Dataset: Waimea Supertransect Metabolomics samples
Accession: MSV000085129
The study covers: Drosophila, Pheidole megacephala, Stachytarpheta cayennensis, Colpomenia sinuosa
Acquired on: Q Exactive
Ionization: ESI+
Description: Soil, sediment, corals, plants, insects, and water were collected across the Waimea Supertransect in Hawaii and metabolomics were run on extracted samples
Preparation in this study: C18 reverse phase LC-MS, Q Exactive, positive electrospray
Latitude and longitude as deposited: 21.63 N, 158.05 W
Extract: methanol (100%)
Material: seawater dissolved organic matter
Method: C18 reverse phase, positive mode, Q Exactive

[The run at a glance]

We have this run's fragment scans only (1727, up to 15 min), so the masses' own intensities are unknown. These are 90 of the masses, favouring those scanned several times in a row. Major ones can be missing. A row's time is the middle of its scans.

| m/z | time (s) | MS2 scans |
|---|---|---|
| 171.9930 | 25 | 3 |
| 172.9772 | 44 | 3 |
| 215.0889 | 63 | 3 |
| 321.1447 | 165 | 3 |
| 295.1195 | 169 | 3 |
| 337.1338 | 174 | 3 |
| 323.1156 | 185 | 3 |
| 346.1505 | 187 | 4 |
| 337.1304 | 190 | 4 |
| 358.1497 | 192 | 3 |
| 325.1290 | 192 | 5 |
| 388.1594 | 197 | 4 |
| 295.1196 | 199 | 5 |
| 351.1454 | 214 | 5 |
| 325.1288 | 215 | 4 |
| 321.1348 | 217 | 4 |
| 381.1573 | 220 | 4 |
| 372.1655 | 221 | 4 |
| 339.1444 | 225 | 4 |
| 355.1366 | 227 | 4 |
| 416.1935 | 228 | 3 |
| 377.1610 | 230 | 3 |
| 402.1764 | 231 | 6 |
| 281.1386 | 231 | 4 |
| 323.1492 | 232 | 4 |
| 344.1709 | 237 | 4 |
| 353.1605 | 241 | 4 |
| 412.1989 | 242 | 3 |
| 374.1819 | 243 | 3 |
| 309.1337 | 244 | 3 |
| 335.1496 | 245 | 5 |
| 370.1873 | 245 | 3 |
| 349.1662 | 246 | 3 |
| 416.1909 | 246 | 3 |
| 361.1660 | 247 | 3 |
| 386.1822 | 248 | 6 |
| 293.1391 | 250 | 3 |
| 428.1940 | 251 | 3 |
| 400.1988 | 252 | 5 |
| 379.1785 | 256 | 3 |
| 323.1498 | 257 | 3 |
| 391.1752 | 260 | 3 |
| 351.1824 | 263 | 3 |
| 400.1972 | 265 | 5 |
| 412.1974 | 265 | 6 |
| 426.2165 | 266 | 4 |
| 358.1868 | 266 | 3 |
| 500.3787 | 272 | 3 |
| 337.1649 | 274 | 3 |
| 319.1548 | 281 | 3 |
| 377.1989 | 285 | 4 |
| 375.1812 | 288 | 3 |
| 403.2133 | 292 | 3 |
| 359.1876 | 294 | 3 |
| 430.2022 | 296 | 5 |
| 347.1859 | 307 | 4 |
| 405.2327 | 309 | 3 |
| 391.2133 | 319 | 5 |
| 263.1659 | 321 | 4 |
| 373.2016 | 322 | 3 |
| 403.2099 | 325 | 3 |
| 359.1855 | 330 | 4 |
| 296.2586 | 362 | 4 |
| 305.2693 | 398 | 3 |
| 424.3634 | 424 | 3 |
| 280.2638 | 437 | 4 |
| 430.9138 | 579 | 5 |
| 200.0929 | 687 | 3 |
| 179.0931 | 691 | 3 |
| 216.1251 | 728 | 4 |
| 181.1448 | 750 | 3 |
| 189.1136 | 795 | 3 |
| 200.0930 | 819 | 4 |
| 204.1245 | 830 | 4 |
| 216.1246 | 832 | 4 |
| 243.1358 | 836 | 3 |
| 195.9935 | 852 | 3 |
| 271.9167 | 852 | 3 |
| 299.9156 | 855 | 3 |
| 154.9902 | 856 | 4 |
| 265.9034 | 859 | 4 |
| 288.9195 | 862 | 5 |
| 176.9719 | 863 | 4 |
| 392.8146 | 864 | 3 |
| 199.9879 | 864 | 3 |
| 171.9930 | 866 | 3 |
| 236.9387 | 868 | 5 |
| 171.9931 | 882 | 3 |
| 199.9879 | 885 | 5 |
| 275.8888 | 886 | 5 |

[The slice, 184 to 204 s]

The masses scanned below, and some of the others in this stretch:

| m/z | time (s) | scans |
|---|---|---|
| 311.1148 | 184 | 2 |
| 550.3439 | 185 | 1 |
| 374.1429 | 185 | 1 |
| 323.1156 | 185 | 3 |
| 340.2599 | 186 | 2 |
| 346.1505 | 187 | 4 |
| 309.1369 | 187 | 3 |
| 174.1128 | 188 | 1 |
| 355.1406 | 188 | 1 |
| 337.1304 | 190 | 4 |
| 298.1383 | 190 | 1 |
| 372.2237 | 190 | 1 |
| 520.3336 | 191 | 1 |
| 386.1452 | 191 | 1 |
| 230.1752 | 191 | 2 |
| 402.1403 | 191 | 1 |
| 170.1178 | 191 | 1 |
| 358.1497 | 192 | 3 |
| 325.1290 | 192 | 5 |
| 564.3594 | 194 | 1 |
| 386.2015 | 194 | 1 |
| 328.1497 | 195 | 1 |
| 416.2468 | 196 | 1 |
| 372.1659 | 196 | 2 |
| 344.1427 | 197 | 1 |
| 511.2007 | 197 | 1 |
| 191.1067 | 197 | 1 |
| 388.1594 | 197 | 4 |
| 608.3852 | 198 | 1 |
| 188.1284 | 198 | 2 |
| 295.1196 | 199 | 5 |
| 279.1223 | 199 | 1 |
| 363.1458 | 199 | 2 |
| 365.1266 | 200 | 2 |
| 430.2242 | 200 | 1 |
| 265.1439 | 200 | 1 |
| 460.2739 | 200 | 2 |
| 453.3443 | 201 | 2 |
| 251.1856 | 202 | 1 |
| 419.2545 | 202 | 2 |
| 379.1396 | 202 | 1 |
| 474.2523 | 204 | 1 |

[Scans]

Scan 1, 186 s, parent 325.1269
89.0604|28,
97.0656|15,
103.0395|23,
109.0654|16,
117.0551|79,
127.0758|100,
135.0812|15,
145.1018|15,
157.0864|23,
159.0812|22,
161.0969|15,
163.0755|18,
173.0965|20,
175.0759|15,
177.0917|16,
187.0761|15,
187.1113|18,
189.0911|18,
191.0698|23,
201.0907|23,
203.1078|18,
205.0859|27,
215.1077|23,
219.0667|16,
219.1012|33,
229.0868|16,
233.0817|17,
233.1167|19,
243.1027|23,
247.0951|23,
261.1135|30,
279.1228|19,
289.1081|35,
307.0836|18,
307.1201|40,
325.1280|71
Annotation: Ion C16H21O7+, likely [M+H]+ of C16H20O7; structure open.
Assigned peaks: 325.1280 precursor | 307.1201 C16H19O6+ | 289.1081 C16H17O5+ | 279.1228 C15H19O5+ | 261.1135 C15H17O4+ | 243.1027 C15H15O3+ | 233.0817 C13H13O4+ | 229.0868 C14H13O3+ | 219.0667 C12H11O4+ | 215.1077 C14H15O2+ | 205.0859 C12H13O3+ | 203.1078 C13H15O2+ | 189.0911 C12H13O2+ | 187.0761 C12H11O2+ | 177.0917 C11H13O2+ | 175.0759 C11H11O2+ | 173.0965 C12H13O+ | 163.0755 C10H11O2+ | 161.0969 C11H13O+ | 159.0812 C11H11O+ | 157.0864 C8H13O3+ | 145.1018 C11H13+ | 135.0812 C9H11O+ | 127.0758 C7H11O2+ | 117.0551 C5H9O3+ | 109.0654 C7H9O+ | 103.0395 C4H7O3+ | 97.0656 C6H9O+ | 89.0604 C4H9O2+

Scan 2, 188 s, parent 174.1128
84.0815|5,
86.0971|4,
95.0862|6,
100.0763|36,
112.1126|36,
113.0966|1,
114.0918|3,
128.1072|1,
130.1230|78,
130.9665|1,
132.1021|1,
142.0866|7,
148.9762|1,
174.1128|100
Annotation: Ion formula C8H16NO3+; adduct and structure open. Possibly formed in the source.
Assigned peaks: 174.1128 precursor | 142.0866 C7H12NO2+ | 130.1230 C7H16NO+ | 114.0918 C6H12NO+ | 112.1126 C7H14N+ | 100.0763 C5H10NO+ | 95.0862 C7H11+ | 86.0971 C5H12N+ | 84.0815 C5H10N+

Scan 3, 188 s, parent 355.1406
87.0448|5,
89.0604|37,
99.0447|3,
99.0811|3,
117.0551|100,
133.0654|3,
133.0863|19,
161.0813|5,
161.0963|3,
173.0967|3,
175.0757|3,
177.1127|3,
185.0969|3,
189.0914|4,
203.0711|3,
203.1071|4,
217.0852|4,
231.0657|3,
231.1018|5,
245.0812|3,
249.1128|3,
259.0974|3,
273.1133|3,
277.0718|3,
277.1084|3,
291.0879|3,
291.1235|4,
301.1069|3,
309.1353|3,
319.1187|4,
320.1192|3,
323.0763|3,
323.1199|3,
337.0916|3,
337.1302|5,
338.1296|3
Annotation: Ion formula C17H23O8+; adduct and structure open.
Assigned peaks: 337.1302 C17H21O7+ | 291.1235 C16H19O5+ | 231.1018 C14H15O3+ | 189.0914 C12H13O2+ | 161.0813 C7H13O4+ | 133.0863 C6H13O3+ | 117.0551 C5H9O3+ | 89.0604 C4H9O2+ | 87.0448 C4H7O2+

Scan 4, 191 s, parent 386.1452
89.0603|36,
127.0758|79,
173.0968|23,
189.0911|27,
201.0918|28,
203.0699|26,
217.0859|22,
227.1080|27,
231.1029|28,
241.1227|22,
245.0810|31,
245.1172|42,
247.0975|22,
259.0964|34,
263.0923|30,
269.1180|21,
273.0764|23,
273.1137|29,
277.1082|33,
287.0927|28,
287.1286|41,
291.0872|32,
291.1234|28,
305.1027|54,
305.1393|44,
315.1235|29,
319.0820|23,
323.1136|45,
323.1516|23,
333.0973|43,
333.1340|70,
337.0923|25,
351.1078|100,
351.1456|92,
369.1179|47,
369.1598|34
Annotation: Ion C17H24NO9+, likely [M+NH4]+ of C17H20O9; structure open.
Assigned peaks: 369.1179 C17H21O9+ | 351.1078 C17H19O8+ | 337.0923 C16H17O8+ | 333.0973 C17H17O7+ | 323.1136 C16H19O7+ | 319.0820 C16H15O7+ | 305.1027 C16H17O6+ | 291.1234 C16H19O5+ | 291.0872 C15H15O6+ | 287.0927 C16H15O5+ | 277.1082 C15H17O5+ | 273.1137 C16H17O4+ | 273.0764 C15H13O5+ | 263.0923 C14H15O5+ | 259.0964 C15H15O4+ | 247.0975 C14H15O4+ | 245.1172 C15H17O3+ | 245.0810 C14H13O4+ | 241.1227 C16H17O2+ | 231.1029 C14H15O3+ | 227.1080 C15H15O2+ | 217.0859 C13H13O3+ | 201.0918 C13H13O2+ | 189.0911 C12H13O2+ | 173.0968 C12H13O+ | 127.0758 C7H11O2+ | 89.0603 C4H9O2+

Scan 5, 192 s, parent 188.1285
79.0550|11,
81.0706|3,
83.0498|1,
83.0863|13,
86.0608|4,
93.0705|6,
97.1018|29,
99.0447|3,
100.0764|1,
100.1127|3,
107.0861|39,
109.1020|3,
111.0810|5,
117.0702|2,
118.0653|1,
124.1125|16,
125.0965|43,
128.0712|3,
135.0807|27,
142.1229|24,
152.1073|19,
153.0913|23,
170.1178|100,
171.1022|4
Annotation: [M+H]+ of C9H17NO3; best candidate, uncertain: 9-amino-9-oxononanoic acid, NC(=O)CCCCCCCC(=O)O. Likely class: Fatty Acyls.
Assigned peaks: 170.1178 C9H16NO2+ | 153.0913 C9H13O2+ | 152.1073 C9H14NO+ | 142.1229 C8H16NO+ | 135.0807 C9H11O+ | 125.0965 C8H13O+ | 124.1125 C8H14N+ | 111.0810 C7H11O+ | 107.0861 C8H11+ | 97.1018 C7H13+ | 93.0705 C7H9+ | 86.0608 C4H8NO+ | 83.0863 C6H11+ | 79.0550 C6H7+
Chance of each structure for C9H17NO3 [M+H]+: 9-amino-9-oxononanoic acid, NC(=O)CCCCCCCC(=O)O (0.53) | 8-amino-7-oxononanoic acid, CC(N)C(=O)CCCCCC(=O)O (0.07) | 8-amino-2-methyl-8-oxooctanoic acid, CC(CCCCCC(N)=O)C(=O)O (0.05) | none of these (0.35)

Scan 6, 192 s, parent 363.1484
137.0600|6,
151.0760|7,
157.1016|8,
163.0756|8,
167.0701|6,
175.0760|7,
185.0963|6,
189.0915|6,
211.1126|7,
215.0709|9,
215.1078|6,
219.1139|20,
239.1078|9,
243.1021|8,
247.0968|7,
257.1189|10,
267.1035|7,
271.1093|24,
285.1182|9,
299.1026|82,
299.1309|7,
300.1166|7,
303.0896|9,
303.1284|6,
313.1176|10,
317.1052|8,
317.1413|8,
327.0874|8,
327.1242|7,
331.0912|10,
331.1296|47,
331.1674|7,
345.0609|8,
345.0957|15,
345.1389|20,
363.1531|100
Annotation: Mass differences fit H2O to 345.1389. Small ions: 157.1016 C12H13+. Formula: undetermined. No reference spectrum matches.

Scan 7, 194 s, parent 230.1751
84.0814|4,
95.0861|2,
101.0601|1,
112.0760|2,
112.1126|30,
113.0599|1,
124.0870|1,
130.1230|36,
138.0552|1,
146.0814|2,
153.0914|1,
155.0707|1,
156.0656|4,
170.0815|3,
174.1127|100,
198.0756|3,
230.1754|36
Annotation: [M+H]+ of C12H23NO3, probably Icaridin, CCC(C)OC(=O)N1CCCCC1CCO. Likely class: Piperidines.
Assigned peaks: 230.1754 precursor | 174.1127 C8H16NO3+ from *OC(=O)N1CCCCC1CCO | 130.1230 C7H16NO+ from *N1CCCCC1CCO | 112.1126 C7H14N+ | 84.0814 C5H10N+ tetrahydropyridinium (piperidine type)
Chance of each structure for C12H23NO3 [M+H]+: Icaridin, CCC(C)OC(=O)N1CCCCC1CCO (0.81) | none of these (0.19)

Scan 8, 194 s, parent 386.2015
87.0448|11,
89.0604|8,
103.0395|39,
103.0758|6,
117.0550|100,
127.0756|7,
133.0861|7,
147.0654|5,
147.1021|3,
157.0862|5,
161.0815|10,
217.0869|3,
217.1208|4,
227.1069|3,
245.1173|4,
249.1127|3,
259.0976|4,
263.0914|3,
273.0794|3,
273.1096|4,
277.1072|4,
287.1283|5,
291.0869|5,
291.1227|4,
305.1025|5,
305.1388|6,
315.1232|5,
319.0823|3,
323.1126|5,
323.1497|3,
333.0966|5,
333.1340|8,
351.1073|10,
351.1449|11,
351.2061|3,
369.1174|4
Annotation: [M+NH4]+ of C15H28O10; a weak lead is COC(=O)COCCOCCOCCOCCOCCOCC(=O)O or something close to it.
Assigned peaks: 161.0815 C7H13O4+ | 157.0862 C8H13O3+ | 147.0654 C6H11O4+ | 133.0861 C6H13O3+ | 127.0756 C7H11O2+ | 117.0550 C5H9O3+ | 103.0758 C5H11O2+ | 103.0395 C4H7O3+ | 89.0604 C4H9O2+ | 87.0448 C4H7O2+
Chance of each structure for C15H28O10 [M+NH4]+: COC(=O)COCCOCCOCCOCCOCCOCC(=O)O (0.25) | none of these (0.75)

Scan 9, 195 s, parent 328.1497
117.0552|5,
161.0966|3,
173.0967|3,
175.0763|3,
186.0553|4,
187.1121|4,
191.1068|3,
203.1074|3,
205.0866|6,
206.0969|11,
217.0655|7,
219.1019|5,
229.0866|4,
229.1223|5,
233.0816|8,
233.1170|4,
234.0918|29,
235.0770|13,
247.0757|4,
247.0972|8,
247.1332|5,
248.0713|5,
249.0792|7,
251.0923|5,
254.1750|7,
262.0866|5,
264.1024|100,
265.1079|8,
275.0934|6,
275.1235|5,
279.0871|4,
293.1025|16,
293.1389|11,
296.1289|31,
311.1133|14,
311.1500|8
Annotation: Likely calcium adduct ion: CaC14H28N2O2S+.

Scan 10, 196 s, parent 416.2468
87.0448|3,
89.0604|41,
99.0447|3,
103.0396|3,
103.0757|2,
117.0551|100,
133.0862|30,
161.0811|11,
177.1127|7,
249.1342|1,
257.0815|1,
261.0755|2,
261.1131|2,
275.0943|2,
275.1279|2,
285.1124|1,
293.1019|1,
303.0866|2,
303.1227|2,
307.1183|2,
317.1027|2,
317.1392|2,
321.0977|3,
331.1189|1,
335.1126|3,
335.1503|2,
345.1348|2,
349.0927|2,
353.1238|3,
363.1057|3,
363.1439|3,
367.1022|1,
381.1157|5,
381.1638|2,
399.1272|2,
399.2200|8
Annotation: Ion formula C17H38NO10+; adduct and structure open. Likely class: Carboxylic acids and derivatives.
Assigned peaks: 177.1127 C8H17O4+ | 161.0811 C7H13O4+ | 133.0862 C6H13O3+ | 117.0551 C5H9O3+ | 89.0604 C4H9O2+

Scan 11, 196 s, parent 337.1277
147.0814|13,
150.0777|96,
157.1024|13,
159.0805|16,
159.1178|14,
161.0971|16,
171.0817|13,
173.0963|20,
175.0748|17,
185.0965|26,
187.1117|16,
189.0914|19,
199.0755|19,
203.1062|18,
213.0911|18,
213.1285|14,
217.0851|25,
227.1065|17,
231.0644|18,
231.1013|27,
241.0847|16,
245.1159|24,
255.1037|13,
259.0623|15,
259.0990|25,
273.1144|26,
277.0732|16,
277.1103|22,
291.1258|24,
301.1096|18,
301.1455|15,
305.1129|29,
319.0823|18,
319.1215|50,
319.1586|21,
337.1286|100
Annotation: Ion formula C17H21O7+; adduct and structure open. This scan alone may not settle the call.
Assigned peaks: 337.1286 precursor | 301.1096 C17H17O5+ | 277.0732 C14H13O6+ | 273.1144 C16H17O4+ | 259.0990 C15H15O4+ | 259.0623 C14H11O5+ | 255.1037 C16H15O3+ | 231.1013 C14H15O3+ | 227.1065 C15H15O2+ | 213.1285 C15H17O+ | 213.0911 C14H13O2+ | 199.0755 C13H11O2+ | 189.0914 C12H13O2+ | 187.1117 C13H15O+ | 185.0965 C13H13O+ | 173.0963 C12H13O+ | 171.0817 C12H11O+ | 161.0971 C11H13O+ | 159.1178 C12H15+ | 159.0805 C11H11O+ | 157.1024 C12H13+ | 147.0814 C10H11O+

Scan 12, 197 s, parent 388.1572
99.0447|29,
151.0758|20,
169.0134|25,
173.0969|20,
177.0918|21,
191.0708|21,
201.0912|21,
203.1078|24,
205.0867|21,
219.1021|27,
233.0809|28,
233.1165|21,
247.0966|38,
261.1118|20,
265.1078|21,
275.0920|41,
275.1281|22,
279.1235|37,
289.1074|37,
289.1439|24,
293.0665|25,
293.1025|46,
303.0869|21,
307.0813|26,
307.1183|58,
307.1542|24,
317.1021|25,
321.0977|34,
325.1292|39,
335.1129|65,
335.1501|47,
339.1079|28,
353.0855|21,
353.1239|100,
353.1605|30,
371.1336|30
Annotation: Small ions: 99.0447 C5H7O2+. Formula: undetermined. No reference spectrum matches.

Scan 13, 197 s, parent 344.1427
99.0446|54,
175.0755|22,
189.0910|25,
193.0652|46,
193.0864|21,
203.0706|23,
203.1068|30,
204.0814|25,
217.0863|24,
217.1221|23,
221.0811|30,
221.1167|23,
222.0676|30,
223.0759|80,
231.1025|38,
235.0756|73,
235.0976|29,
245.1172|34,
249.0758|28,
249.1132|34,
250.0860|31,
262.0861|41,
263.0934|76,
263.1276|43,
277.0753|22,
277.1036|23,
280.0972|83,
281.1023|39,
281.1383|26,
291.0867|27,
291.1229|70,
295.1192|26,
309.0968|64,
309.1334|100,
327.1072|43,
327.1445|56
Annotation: Likely calcium adduct ion: CaC14H28N2O3S+.

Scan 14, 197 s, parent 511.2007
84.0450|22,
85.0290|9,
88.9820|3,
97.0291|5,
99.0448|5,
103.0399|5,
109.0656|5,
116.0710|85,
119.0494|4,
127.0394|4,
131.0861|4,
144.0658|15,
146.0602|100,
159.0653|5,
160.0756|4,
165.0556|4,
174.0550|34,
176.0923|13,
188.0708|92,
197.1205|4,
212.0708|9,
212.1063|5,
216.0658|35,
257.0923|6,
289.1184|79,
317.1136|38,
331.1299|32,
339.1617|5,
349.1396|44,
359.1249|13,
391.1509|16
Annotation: Small ions: 144.0658 C6H10NO3+, 116.0710 C5H10NO2+, 85.0290 C4H5O2+, 84.0450 C4H6NO+. Commonly read as 84.0450 (glutamate or glutamine fragment), though other structures fit. Formula: undetermined. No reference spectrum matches.

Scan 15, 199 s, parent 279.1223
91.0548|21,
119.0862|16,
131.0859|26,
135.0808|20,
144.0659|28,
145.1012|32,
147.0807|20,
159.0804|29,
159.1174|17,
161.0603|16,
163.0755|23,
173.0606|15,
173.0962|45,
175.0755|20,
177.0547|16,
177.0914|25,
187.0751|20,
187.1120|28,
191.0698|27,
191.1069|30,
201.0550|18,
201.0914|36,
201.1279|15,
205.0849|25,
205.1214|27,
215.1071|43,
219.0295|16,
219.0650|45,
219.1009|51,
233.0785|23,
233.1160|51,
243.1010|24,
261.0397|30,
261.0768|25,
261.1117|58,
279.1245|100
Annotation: Ion formula C15H19O5+; adduct and structure open. This scan alone may not settle the call.
Assigned peaks: 279.1245 precursor | 219.0650 C12H11O4+ | 215.1071 C14H15O2+ | 201.1279 C14H17O+ | 201.0914 C13H13O2+ | 201.0550 C12H9O3+ | 191.1069 C12H15O2+ | 187.1120 C13H15O+ | 187.0751 C12H11O2+ | 177.0914 C11H13O2+ | 177.0547 C10H9O3+ | 175.0755 C11H11O2+ | 173.0962 C12H13O+ | 173.0606 C11H9O2+ | 163.0755 C10H11O2+ | 161.0603 C10H9O2+ | 159.1174 C12H15+ | 159.0804 C11H11O+ | 147.0807 C10H11O+ | 145.1012 C11H13+ | 135.0808 C9H11O+ | 131.0859 C10H11+ | 119.0862 C9H11+ | 91.0548 C7H7+

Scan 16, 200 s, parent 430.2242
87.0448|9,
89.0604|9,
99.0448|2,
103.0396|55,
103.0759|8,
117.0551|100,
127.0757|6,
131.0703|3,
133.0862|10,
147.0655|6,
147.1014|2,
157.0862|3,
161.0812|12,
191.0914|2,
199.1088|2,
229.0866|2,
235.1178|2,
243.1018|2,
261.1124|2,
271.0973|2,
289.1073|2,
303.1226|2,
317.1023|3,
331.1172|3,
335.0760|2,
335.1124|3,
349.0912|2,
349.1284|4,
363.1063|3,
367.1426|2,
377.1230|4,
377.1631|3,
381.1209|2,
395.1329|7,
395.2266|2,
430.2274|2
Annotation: Small ions: 117.0551 C5H9O3+, 103.0759 C5H11O2+, 103.0396 C4H7O3+, 89.0604 C4H9O2+, 87.0448 C4H7O2+. Ranked ion formulas (unconfirmed): C24H32NO6+, score 0.33. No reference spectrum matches.

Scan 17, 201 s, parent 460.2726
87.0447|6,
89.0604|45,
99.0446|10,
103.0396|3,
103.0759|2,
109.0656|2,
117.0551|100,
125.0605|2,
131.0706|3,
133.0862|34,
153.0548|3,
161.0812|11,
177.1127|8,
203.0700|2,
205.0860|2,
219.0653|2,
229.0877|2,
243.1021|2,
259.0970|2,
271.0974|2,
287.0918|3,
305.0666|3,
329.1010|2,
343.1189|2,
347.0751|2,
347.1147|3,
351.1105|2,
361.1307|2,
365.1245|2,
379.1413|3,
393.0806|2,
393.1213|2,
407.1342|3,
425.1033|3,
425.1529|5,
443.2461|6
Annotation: [M+NH4]+ of C19H38O11, probably COC(=O)COCCOCCOCCOCCOCCOCCOCCOCCO. Likely class: Carboxylic acids and derivatives.
Assigned peaks: 177.1127 C8H17O4+ from *CCOCCOCCOCCO | 161.0812 C7H13O4+ | 133.0862 C6H13O3+ from *CCOCCOCCO | 117.0551 C5H9O3+ | 99.0446 C5H7O2+ | 89.0604 C4H9O2+ from *CCOCCO | 87.0447 C4H7O2+
Chance of each structure for C19H38O11 [M+NH4]+: COC(=O)COCCOCCOCCOCCOCCOCCOCCOCCO (0.71) | O=C(O)CCOCCOCCOCCOCCOCCOCCOCCOCCO (0.05) | none of these (0.24)

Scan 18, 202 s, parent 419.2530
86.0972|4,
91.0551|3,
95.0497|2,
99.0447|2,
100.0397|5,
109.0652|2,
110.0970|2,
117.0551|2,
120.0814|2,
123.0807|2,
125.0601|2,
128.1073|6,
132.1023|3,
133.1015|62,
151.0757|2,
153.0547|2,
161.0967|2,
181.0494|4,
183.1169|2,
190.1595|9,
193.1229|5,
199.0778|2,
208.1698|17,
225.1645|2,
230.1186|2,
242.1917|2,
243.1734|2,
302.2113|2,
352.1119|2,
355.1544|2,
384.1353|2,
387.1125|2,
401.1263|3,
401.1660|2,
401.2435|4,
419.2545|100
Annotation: Small ions: 133.1015 C10H13+, 100.0397 C4H6NO2+, 86.0972 C5H12N+. Ranked ion formulas (unconfirmed): C23H35N2O5+, score 0.44. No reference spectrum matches.

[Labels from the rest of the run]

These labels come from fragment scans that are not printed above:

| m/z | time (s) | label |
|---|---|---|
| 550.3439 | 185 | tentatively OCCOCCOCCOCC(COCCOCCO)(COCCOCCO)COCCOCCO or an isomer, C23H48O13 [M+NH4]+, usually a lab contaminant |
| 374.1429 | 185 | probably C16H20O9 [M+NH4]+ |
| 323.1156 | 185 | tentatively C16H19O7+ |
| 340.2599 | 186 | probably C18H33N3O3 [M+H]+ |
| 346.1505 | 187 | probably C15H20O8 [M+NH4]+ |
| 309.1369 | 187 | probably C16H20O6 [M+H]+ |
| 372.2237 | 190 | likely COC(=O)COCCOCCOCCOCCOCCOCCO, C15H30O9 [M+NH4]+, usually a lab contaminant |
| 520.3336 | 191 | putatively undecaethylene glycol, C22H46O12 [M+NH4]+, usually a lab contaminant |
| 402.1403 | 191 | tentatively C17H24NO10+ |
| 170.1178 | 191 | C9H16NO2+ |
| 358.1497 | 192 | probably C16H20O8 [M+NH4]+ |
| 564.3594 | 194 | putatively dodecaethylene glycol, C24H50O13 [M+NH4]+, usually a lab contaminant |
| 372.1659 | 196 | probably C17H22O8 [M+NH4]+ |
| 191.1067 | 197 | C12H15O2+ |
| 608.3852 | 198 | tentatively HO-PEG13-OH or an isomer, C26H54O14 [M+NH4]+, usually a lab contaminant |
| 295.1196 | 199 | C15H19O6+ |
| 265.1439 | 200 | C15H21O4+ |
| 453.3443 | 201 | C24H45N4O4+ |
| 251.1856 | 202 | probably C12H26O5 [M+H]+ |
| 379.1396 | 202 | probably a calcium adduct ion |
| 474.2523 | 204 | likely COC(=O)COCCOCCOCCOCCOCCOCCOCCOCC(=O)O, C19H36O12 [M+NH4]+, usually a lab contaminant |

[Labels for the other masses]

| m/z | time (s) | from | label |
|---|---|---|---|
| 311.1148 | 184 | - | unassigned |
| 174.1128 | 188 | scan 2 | C8H16NO3+ |
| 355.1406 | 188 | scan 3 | C17H23O8+ |
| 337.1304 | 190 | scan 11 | probably C17H21O7+ |
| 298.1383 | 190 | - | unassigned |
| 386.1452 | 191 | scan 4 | probably C17H20O9 [M+NH4]+ |
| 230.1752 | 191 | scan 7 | likely Icaridin, C12H23NO3 [M+H]+ |
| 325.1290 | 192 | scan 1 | probably C16H20O7 [M+H]+ |
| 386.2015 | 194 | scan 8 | tentatively COC(=O)COCCOCCOCCOCCOCCOCC(=O)O or an isomer, C15H28O10 [M+NH4]+, usually a lab contaminant |
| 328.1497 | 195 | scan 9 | probably a calcium adduct ion |
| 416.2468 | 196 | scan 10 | C17H38NO10+ |
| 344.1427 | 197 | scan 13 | probably a calcium adduct ion |
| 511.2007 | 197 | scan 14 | unassigned |
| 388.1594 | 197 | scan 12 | unassigned |
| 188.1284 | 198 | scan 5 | tentatively 9-amino-9-oxononanoic acid, C9H17NO3 [M+H]+ |
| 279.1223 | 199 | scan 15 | probably C15H19O5+ |
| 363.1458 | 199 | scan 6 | unassigned |
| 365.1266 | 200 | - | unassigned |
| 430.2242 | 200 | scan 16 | unassigned |
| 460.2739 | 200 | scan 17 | likely COC(=O)COCCOCCOCCOCCOCCOCCOCCOCCO, C19H38O11 [M+NH4]+, usually a lab contaminant |
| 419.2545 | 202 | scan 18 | unassigned |